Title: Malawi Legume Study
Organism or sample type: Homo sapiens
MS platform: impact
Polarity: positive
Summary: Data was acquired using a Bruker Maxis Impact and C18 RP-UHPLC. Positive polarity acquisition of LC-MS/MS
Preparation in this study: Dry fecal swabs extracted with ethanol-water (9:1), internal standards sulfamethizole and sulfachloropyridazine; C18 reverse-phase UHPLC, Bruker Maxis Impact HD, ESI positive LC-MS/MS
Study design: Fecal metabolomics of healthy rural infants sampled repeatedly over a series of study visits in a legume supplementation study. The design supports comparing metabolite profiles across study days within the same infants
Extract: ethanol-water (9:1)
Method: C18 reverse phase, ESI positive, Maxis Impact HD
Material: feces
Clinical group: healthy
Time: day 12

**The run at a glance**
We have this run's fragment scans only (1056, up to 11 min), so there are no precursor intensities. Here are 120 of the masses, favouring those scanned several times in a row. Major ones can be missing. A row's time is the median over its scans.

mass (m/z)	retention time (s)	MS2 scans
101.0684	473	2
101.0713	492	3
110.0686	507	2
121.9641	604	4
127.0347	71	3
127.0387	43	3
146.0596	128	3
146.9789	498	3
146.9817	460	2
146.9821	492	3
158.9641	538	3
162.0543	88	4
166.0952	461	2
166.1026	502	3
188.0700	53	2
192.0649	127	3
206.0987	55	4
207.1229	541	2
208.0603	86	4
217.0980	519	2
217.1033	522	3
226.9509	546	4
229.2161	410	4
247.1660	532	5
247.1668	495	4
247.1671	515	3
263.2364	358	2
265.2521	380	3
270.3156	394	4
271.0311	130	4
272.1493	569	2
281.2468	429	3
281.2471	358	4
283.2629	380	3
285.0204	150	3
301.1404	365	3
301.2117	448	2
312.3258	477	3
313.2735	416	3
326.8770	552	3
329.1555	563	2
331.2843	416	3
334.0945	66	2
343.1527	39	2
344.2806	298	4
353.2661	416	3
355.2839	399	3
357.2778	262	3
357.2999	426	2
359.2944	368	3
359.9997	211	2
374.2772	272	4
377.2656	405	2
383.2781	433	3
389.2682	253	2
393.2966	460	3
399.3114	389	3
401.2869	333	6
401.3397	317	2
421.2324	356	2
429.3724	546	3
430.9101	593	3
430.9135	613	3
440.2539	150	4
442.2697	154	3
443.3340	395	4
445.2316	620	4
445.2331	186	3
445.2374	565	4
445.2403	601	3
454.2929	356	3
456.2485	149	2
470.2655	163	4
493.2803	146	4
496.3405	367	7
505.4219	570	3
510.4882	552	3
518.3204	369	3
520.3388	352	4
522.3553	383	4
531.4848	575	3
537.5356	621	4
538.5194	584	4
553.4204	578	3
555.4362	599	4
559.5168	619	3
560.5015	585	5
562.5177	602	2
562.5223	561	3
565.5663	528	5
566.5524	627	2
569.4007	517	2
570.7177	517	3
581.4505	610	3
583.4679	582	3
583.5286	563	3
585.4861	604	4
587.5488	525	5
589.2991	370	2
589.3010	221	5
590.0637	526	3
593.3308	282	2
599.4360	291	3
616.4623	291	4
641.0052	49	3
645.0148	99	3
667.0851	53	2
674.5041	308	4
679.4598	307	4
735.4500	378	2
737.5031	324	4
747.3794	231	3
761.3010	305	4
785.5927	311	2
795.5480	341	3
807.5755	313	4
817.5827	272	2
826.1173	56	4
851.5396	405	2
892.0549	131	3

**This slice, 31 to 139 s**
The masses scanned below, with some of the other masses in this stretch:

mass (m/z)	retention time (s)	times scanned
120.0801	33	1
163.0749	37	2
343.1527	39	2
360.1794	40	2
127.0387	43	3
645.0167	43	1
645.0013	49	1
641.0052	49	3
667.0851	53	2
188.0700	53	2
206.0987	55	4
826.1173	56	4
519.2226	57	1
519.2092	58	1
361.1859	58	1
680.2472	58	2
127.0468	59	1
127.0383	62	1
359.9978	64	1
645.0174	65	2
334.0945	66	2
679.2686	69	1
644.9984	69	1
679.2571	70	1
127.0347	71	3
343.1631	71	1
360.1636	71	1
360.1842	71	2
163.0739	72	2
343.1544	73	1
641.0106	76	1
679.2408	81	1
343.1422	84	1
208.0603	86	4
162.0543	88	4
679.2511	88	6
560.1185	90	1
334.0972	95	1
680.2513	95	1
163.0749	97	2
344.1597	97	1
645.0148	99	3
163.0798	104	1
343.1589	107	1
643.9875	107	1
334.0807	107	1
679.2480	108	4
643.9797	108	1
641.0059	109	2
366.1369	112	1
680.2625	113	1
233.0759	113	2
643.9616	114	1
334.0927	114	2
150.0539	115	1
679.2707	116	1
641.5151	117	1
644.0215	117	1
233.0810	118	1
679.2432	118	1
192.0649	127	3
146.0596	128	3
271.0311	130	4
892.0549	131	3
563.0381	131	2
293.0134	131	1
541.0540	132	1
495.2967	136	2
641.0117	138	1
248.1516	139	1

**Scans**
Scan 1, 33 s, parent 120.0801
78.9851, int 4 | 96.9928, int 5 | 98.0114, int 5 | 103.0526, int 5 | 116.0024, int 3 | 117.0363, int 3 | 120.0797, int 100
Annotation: Composition C8H10N+; not identified further. A better scan would help confirm this.

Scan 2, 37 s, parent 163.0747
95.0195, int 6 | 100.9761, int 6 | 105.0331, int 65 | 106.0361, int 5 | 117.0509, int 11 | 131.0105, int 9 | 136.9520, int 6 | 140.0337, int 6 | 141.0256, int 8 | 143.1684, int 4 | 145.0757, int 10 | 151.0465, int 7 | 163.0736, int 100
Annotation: Ranked ion formulas (unconfirmed): C10H11O2+, score 0.22.

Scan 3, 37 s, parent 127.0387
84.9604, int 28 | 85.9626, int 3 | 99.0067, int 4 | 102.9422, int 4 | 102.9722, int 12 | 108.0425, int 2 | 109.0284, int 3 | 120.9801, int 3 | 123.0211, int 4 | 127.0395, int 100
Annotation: Best ion formula, uncertain: C6H7O3+.

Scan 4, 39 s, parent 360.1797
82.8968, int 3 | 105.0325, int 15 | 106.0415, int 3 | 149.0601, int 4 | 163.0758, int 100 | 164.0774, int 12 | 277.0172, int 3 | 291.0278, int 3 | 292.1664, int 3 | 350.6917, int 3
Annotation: [M+NH4]+ of C20H22O5; probably Di(propylene glycol) dibenzoate, CC(COCC(C)OC(=O)c1ccccc1)OC(=O)c1ccccc1 or a near isomer. A better scan would help confirm this. Estimated probability 0.79.
Fragment ions: 163.0758 C10H11O2+ | 149.0601 C9H9O2+ | 105.0325 C7H5O+
Candidates for C20H22O5 [M+NH4]+, with the chance of each: 0.46 Di(propylene glycol) dibenzoate, CC(COCC(C)OC(=O)c1ccccc1)OC(=O)c1ccccc1 | 0.19 2-(2-benzoyloxypropoxy)propyl benzoate, CC(COC(=O)c1ccccc1)OCC(C)OC(=O)c1ccccc1 | 0.09 2-(1-benzoyloxypropan-2-yloxy)propyl benzoate, CC(COC(=O)c1ccccc1)OC(C)COC(=O)c1ccccc1 | 0.08 3-(3-benzoyloxypropoxy)propyl benzoate, O=C(OCCCOCCCOC(=O)c1ccccc1)c1ccccc1 | 0.18 none of these

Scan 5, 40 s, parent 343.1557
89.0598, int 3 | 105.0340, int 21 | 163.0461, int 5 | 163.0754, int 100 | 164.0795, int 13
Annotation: Elutes with scan 4, and together they fit one molecule, C20H22O5, as [M+NH4]+ there and [M+H]+ here. Tentatively Di(propylene glycol) dibenzoate, CC(COCC(C)OC(=O)c1ccccc1)OC(=O)c1ccccc1 (C20H22O5, [M+H]+). Estimated probability 0.60. Likely class: Benzene and substituted derivatives.
Fragment ions: 163.0754 C10H11O2+ | 105.0340 C7H5O+
Candidates for C20H22O5 [M+H]+, with the chance of each: 0.60 Di(propylene glycol) dibenzoate, CC(COCC(C)OC(=O)c1ccccc1)OC(=O)c1ccccc1 | 0.11 2-(2-benzoyloxypropoxy)propyl benzoate, CC(COC(=O)c1ccccc1)OCC(C)OC(=O)c1ccccc1 | 0.10 3-(3-benzoyloxypropoxy)propyl benzoate, O=C(OCCCOCCCOC(=O)c1ccccc1)c1ccccc1 | 0.09 2-(1-benzoyloxypropan-2-yloxy)propyl benzoate, CC(COC(=O)c1ccccc1)OC(C)COC(=O)c1ccccc1 | 0.10 none of these

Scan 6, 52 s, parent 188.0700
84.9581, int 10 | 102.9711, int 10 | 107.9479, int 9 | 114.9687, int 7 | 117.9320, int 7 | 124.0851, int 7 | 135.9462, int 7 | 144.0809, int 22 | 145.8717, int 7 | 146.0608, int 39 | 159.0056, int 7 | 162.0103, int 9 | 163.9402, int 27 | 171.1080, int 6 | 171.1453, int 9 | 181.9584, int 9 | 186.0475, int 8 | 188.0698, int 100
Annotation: Composition C11H10NO2+; not identified further. A better scan would help confirm this.

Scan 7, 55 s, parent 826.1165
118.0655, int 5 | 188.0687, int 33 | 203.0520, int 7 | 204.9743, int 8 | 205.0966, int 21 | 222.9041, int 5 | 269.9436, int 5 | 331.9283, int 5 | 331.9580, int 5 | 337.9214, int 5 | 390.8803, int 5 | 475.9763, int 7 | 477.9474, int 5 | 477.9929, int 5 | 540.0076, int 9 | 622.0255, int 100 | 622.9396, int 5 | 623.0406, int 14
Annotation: Losses from the precursor: C8H13NO5 to 623.0406. By mass alone: 118.0655 C8H8N+.

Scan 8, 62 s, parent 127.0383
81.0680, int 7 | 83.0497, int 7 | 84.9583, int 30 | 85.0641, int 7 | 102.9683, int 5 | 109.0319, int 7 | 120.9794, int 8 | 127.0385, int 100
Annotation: Reads as inorganic or metal-containing ion. Estimated probability 0.80.

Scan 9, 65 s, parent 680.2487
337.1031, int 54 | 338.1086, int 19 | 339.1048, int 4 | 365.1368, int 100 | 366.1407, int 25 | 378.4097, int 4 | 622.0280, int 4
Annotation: Ranked ion formulas (unconfirmed): C39H38NO10+, score 0.17.

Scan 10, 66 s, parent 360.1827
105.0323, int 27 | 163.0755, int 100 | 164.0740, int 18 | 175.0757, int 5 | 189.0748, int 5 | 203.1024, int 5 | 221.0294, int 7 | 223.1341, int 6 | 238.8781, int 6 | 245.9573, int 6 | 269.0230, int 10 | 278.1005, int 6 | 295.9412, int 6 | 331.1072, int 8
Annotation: Tentatively Di(propylene glycol) dibenzoate, CC(COCC(C)OC(=O)c1ccccc1)OC(=O)c1ccccc1 (C20H22O5, [M+NH4]+). Estimated probability 0.60.
Fragment ions: 278.1005 C14H16NO5+ loss of C6H10 | 223.1341 C13H19O3+ | 189.0748 C8H13O5+ | 175.0757 C11H11O2+ | 163.0755 C10H11O2+ | 105.0323 C7H5O+
Candidates for C20H22O5 [M+NH4]+, with the chance of each: 0.60 Di(propylene glycol) dibenzoate, CC(COCC(C)OC(=O)c1ccccc1)OC(=O)c1ccccc1 | 0.14 2-(2-benzoyloxypropoxy)propyl benzoate, CC(COC(=O)c1ccccc1)OCC(C)OC(=O)c1ccccc1 | 0.06 2-(1-benzoyloxypropan-2-yloxy)propyl benzoate, CC(COC(=O)c1ccccc1)OC(C)COC(=O)c1ccccc1 | 0.04 3-(3-benzoyloxypropoxy)propyl benzoate, O=C(OCCCOCCCOC(=O)c1ccccc1)c1ccccc1 | 0.16 none of these

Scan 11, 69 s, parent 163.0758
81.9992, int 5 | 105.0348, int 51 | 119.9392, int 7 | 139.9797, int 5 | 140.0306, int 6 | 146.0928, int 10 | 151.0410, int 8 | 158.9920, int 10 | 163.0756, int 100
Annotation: Ion C10H11O2+, likely [M+H]+ of C10H10O2; structure open. Estimated probability 0.71.
Fragment ions: 163.0756 C10H11O2+ (precursor) | 105.0348 C7H5O+ loss of C3H6O
Candidates for C10H10O2 [M+H]+, with the chance of each: 0.17 1-(7-methoxycyclohepta-1,3,4,6-tetraen-1-yl)ethanone, COC1=CC=C=CC=C1C(C)=O | 0.15 Benzoylacetone, CC(=O)CC(=O)c1ccccc1 | 0.13 Allyl benzoate, C=CCOC(=O)c1ccccc1 | 0.55 none of these

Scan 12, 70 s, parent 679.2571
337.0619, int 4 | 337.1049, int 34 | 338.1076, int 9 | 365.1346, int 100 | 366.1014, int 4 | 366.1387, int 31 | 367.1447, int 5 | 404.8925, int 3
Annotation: Ranked ion formulas (unconfirmed): C31H44NaO15+, score 0.09.

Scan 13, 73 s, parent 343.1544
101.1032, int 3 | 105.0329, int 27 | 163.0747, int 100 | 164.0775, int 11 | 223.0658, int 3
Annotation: Tentatively Di(propylene glycol) dibenzoate, CC(COCC(C)OC(=O)c1ccccc1)OC(=O)c1ccccc1 (C20H22O5, [M+H]+). A better scan would help confirm this. Estimated probability 0.52.
Fragment ions: 163.0747 C10H11O2+ | 105.0329 C7H5O+
Candidates for C20H22O5 [M+H]+, with the chance of each: 0.52 Di(propylene glycol) dibenzoate, CC(COCC(C)OC(=O)c1ccccc1)OC(=O)c1ccccc1 | 0.12 3-(3-benzoyloxypropoxy)propyl benzoate, O=C(OCCCOCCCOC(=O)c1ccccc1)c1ccccc1 | 0.11 2-(2-benzoyloxypropoxy)propyl benzoate, CC(COC(=O)c1ccccc1)OCC(C)OC(=O)c1ccccc1 | 0.25 none of these

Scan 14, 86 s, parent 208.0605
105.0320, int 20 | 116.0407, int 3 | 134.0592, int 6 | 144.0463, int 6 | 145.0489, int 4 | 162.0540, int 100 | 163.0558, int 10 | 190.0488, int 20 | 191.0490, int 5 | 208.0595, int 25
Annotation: Ion C10H10NO4+, likely [M+H]+ of C10H9NO4; structure open. A better scan would help confirm this. Estimated probability 0.88.
Fragment ions: 208.0595 C10H10NO4+ (precursor) | 190.0488 C10H8NO3+ loss of H2O | 162.0540 C9H8NO2+ loss of CH2O2 | 134.0592 C8H8NO+ loss of C2H2O3

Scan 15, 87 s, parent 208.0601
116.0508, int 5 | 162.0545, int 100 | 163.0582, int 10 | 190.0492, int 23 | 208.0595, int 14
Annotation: Ion C10H10NO4+, likely [M+H]+ of C10H9NO4; structure open. A better scan would help confirm this. Estimated probability 0.87.
Fragment ions: 208.0595 C10H10NO4+ (precursor) | 190.0492 C10H8NO3+ loss of H2O | 162.0545 C9H8NO2+ loss of CH2O2 | 116.0508 C8H6N+ loss of C2H4O4

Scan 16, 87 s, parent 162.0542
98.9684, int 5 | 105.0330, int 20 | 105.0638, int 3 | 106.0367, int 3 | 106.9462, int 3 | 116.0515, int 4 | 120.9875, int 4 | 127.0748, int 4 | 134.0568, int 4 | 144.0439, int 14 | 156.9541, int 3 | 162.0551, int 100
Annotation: Ion C9H8NO2+, likely [M+H]+ of C9H7NO2; structure open. A better scan would help confirm this. Estimated probability 0.83.
Fragment ions: 162.0551 C9H8NO2+ (precursor) | 144.0439 C9H6NO+ loss of H2O | 105.0330 C7H5O+ loss of C2H3NO

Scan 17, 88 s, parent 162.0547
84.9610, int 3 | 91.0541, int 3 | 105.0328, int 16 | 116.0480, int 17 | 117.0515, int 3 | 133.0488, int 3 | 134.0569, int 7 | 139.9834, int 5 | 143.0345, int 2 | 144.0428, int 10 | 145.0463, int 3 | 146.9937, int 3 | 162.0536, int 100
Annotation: Best ion formula, uncertain: C9H8NO2+. A better scan would help confirm this.

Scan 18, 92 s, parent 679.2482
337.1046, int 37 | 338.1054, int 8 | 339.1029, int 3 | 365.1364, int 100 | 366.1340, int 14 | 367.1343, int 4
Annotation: Best ion formula, uncertain: C35H35N8O5S+. A better scan would help confirm this. Estimated probability 0.52.
Candidates for C35H34N8O5S [M+H]+, with the chance of each: 0.11 [C-]#[N+]C(=Cc1cc2c(s1)-c1ccc(N(C)CCOC(=O)NCc3ccc(COc4nc(N)nc5nc[nH]c45)cc3)cc1C2(C)C)C(=O)OC | 0.06 COC(=O)C(C#N)=Cc1cc2c(s1)-c1ccc(N(C)CCOC(=O)NCc3ccc(COc4nc(N)nc5nc[nH]c45)cc3)cc1C2(C)C | 0.83 none of these

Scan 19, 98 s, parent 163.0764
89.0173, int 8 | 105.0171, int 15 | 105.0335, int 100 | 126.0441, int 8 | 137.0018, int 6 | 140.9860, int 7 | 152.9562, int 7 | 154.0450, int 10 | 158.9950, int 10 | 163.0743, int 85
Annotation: Ion C10H11O2+, likely [M+H]+ of C10H10O2; structure open. Estimated probability 0.71.
Fragment ions: 163.0743 C10H11O2+ (precursor) | 105.0335 C7H5O+ loss of C3H6O
Candidates for C10H10O2 [M+H]+, with the chance of each: 0.28 Benzoylacetone, CC(=O)CC(=O)c1ccccc1 | 0.05 Allyl benzoate, C=CCOC(=O)c1ccccc1 | 0.04 1-(7-methoxycyclohepta-1,3,4,6-tetraen-1-yl)ethanone, COC1=CC=C=CC=C1C(C)=O | 0.63 none of these

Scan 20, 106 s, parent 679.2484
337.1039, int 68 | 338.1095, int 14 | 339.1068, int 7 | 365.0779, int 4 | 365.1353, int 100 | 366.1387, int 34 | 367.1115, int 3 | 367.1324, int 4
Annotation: Best ion formula, uncertain: C35H35N8O5S+. A better scan would help confirm this. Estimated probability 0.61.
Candidates for C35H34N8O5S [M+H]+, with the chance of each: 0.13 [C-]#[N+]C(=Cc1cc2c(s1)-c1ccc(N(C)CCOC(=O)NCc3ccc(COc4nc(N)nc5nc[nH]c45)cc3)cc1C2(C)C)C(=O)OC | 0.08 COC(=O)C(C#N)=Cc1cc2c(s1)-c1ccc(N(C)CCOC(=O)NCc3ccc(COc4nc(N)nc5nc[nH]c45)cc3)cc1C2(C)C | 0.79 none of these

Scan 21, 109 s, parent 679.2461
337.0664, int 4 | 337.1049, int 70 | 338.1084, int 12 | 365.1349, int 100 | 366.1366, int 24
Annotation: Best ion formula, uncertain: C35H35N8O5S+. A better scan would help confirm this. Estimated probability 0.63.
Candidates for C35H34N8O5S [M+H]+, with the chance of each: 0.13 [C-]#[N+]C(=Cc1cc2c(s1)-c1ccc(N(C)CCOC(=O)NCc3ccc(COc4nc(N)nc5nc[nH]c45)cc3)cc1C2(C)C)C(=O)OC | 0.08 COC(=O)C(C#N)=Cc1cc2c(s1)-c1ccc(N(C)CCOC(=O)NCc3ccc(COc4nc(N)nc5nc[nH]c45)cc3)cc1C2(C)C | 0.79 none of these

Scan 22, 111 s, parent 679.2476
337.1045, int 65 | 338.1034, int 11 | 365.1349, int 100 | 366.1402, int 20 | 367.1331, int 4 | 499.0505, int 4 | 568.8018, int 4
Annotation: Ranked ion formulas (unconfirmed): C33H40N2NaO12+, score 0.09.

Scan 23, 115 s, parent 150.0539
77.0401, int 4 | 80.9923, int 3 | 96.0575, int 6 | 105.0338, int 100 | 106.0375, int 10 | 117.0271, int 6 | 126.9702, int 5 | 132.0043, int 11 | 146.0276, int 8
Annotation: Ranked ion formulas (unconfirmed): C8H8NO2+, score 0.60.

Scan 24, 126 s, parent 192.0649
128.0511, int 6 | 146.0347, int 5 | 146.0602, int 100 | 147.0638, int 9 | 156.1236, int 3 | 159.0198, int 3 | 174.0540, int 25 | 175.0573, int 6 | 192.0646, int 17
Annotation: Tentatively (2-oxo-2,3-dihydro-1H-indol-3-yl)acetic acid, O=C(O)CC1C(O)=Nc2ccccc21 (C10H9NO3, [M+H]+). A better scan would help confirm this. Estimated probability 0.55.
Fragment ions: 192.0646 C10H10NO3+ (precursor) | 174.0540 C10H8NO2+ loss of H2O | 146.0602 C9H8NO+ loss of CH2O2
Candidates for C10H9NO3 [M+H]+, with the chance of each: 0.55 (2-oxo-2,3-dihydro-1H-indol-3-yl)acetic acid, O=C(O)CC1C(O)=Nc2ccccc21 | 0.04 5-hydroxyindole-3-acetic acid, O=C(O)Cc1c[nH]c2ccc(O)cc12 | 0.41 none of these

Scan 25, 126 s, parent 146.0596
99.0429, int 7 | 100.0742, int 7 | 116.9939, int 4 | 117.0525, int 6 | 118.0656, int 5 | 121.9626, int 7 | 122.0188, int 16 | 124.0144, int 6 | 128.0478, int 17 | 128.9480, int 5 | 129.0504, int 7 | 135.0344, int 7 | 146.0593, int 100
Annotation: Best ion formula, uncertain: C9H8NO+. May be an in-source fragment.

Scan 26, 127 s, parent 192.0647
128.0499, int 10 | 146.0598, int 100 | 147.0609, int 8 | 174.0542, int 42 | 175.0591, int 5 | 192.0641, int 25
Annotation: Likely (2-oxo-2,3-dihydro-1H-indol-3-yl)acetic acid, O=C(O)CC1C(O)=Nc2ccccc21 (C10H9NO3, [M+H]+). Estimated probability 0.78.
Fragment ions: 192.0641 C10H10NO3+ (precursor) | 174.0542 C10H8NO2+ loss of H2O | 146.0598 C9H8NO+ loss of CH2O2 | 128.0499 C9H6N+ loss of CH2O2 + H2O
Candidates for C10H9NO3 [M+H]+, with the chance of each: 0.78 (2-oxo-2,3-dihydro-1H-indol-3-yl)acetic acid, O=C(O)CC1C(O)=Nc2ccccc21 | 0.03 4-hydroxy-1,2-dihydroquinoline-2-carboxylic acid, O=C(O)C1C=C(O)c2ccccc2N1 | 0.19 none of these

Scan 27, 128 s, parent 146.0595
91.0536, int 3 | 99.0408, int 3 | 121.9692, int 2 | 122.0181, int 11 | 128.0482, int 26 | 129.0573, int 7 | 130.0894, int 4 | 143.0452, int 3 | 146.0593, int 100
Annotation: Composition C9H8NO+; not identified further. A better scan would help confirm this.

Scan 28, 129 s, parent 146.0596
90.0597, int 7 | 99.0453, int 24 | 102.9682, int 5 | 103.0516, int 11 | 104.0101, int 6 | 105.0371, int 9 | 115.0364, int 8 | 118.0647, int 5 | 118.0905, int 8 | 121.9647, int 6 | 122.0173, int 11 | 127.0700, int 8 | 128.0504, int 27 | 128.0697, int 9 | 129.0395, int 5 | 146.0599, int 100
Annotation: Best ion formula, uncertain: C9H8NO+. May be an in-source fragment.

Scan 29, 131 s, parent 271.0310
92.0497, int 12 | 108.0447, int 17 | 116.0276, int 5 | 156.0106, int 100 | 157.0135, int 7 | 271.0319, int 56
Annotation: sulfamethizole, C9H10N4O2S2, [M+H]+, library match (level 2). SMILES Cc1nnc(NS(=O)(=O)c2ccc(N)cc2)s1.
Fragment ions: 271.0319 C9H11N4O2S2+ (precursor) | 156.0106 C6H6NO2S+ | 116.0276 C3H6N3S+ | 108.0447 C6H6NO+ | 92.0497 C6H6N+

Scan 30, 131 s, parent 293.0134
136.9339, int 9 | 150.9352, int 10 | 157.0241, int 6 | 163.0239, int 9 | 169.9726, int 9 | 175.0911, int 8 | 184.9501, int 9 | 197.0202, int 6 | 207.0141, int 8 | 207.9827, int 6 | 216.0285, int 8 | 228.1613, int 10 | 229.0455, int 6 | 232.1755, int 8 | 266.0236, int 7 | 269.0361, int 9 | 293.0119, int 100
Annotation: Comes out with scan 29, and the two masses fit one molecule, C9H10N4O2S2, as [M+H]+ there and [M+Na]+ here. The ion is then C9H10N4NaO2S2+.

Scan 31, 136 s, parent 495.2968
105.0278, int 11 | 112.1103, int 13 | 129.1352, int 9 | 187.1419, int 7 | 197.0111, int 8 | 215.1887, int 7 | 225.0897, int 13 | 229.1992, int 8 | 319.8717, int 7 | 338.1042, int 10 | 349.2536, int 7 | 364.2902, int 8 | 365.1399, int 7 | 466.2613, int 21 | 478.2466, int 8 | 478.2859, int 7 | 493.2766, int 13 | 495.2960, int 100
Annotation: Composition C28H39N4O4+; not identified further. A better scan would help confirm this.

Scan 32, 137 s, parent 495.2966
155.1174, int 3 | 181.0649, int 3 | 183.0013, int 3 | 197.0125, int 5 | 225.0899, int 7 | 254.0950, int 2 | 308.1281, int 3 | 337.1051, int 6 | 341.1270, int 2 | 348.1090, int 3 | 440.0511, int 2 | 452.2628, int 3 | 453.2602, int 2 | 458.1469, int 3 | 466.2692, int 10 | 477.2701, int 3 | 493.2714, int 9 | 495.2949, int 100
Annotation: Composition C28H39N4O4+; not identified further. A better scan would help confirm this.

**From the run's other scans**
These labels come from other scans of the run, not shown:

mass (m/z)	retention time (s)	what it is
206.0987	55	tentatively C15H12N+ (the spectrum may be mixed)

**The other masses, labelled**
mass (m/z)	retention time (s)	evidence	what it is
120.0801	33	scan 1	probably C8H10N+
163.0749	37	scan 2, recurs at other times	unassigned (perhaps background, or a peak's tail)
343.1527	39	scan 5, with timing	probably [M+H]+ of the molecule that gives 360.1794 (likely Di(propylene glycol) dibenzoate or an isomer), usually a lab contaminant
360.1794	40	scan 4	likely Di(propylene glycol) dibenzoate or an isomer, C20H22O5 [M+NH4]+, usually a lab contaminant
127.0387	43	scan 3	tentatively C6H7O3+
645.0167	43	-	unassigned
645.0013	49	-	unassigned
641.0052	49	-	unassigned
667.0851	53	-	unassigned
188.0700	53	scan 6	probably C11H10NO2+
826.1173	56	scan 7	unassigned
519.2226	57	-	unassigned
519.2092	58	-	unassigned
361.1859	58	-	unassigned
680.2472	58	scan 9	unassigned
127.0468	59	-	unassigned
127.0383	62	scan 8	probably an inorganic or metal-containing ion
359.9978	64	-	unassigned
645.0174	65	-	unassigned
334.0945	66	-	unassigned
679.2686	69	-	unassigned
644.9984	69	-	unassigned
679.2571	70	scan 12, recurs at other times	unassigned (perhaps background, or a peak's tail)
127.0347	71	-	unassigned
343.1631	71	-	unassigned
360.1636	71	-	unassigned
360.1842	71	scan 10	tentatively Di(propylene glycol) dibenzoate, C20H22O5 [M+NH4]+, usually a lab contaminant
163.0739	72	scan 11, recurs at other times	probably C10H10O2 [M+H]+ (perhaps background, or a peak's tail)
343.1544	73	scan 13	tentatively Di(propylene glycol) dibenzoate, C20H22O5 [M+H]+, usually a lab contaminant
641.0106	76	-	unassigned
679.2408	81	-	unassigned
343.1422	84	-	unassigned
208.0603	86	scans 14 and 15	probably C10H9NO4 [M+H]+
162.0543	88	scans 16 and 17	probably C9H7NO2 [M+H]+
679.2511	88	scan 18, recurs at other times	tentatively C35H35N8O5S+ (perhaps background, or a peak's tail)
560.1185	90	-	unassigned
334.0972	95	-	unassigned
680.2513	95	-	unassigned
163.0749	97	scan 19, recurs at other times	probably C10H10O2 [M+H]+ (perhaps background, or a peak's tail)
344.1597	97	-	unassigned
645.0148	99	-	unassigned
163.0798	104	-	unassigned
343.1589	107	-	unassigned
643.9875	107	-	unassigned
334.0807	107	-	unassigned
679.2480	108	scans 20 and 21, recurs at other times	tentatively C35H35N8O5S+ (perhaps background, or a peak's tail)
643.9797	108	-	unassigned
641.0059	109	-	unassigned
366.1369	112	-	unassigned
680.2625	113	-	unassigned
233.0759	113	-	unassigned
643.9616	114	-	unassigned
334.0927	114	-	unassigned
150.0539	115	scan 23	unassigned
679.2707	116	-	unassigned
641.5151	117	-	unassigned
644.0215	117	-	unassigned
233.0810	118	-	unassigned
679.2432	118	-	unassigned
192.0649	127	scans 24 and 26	likely (2-oxo-2,3-dihydro-1H-indol-3-yl)acetic acid, C10H9NO3 [M+H]+
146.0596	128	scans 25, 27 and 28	tentatively C9H8NO+
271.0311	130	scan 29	putatively sulfamethizole, C9H10N4O2S2 [M+H]+, often an added standard
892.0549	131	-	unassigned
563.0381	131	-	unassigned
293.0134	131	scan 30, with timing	probably [M+Na]+ of the molecule that gives 271.0311 (putatively sulfamethizole), often an added standard
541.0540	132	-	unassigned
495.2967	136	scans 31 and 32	probably C28H39N4O4+
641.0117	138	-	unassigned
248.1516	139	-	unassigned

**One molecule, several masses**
- At 40 s, 2 masses probably come from one molecule, likely Di(propylene glycol) dibenzoate or an isomer (C20H22O5), usually a lab contaminant: 360.1794 [M+NH4]+ and 343.1527 [M+H]+.
- At 130 s, 2 masses probably come from one molecule, putatively sulfamethizole (C9H10N4O2S2), often an added standard: 271.0311 [M+H]+ and 293.0134 [M+Na]+.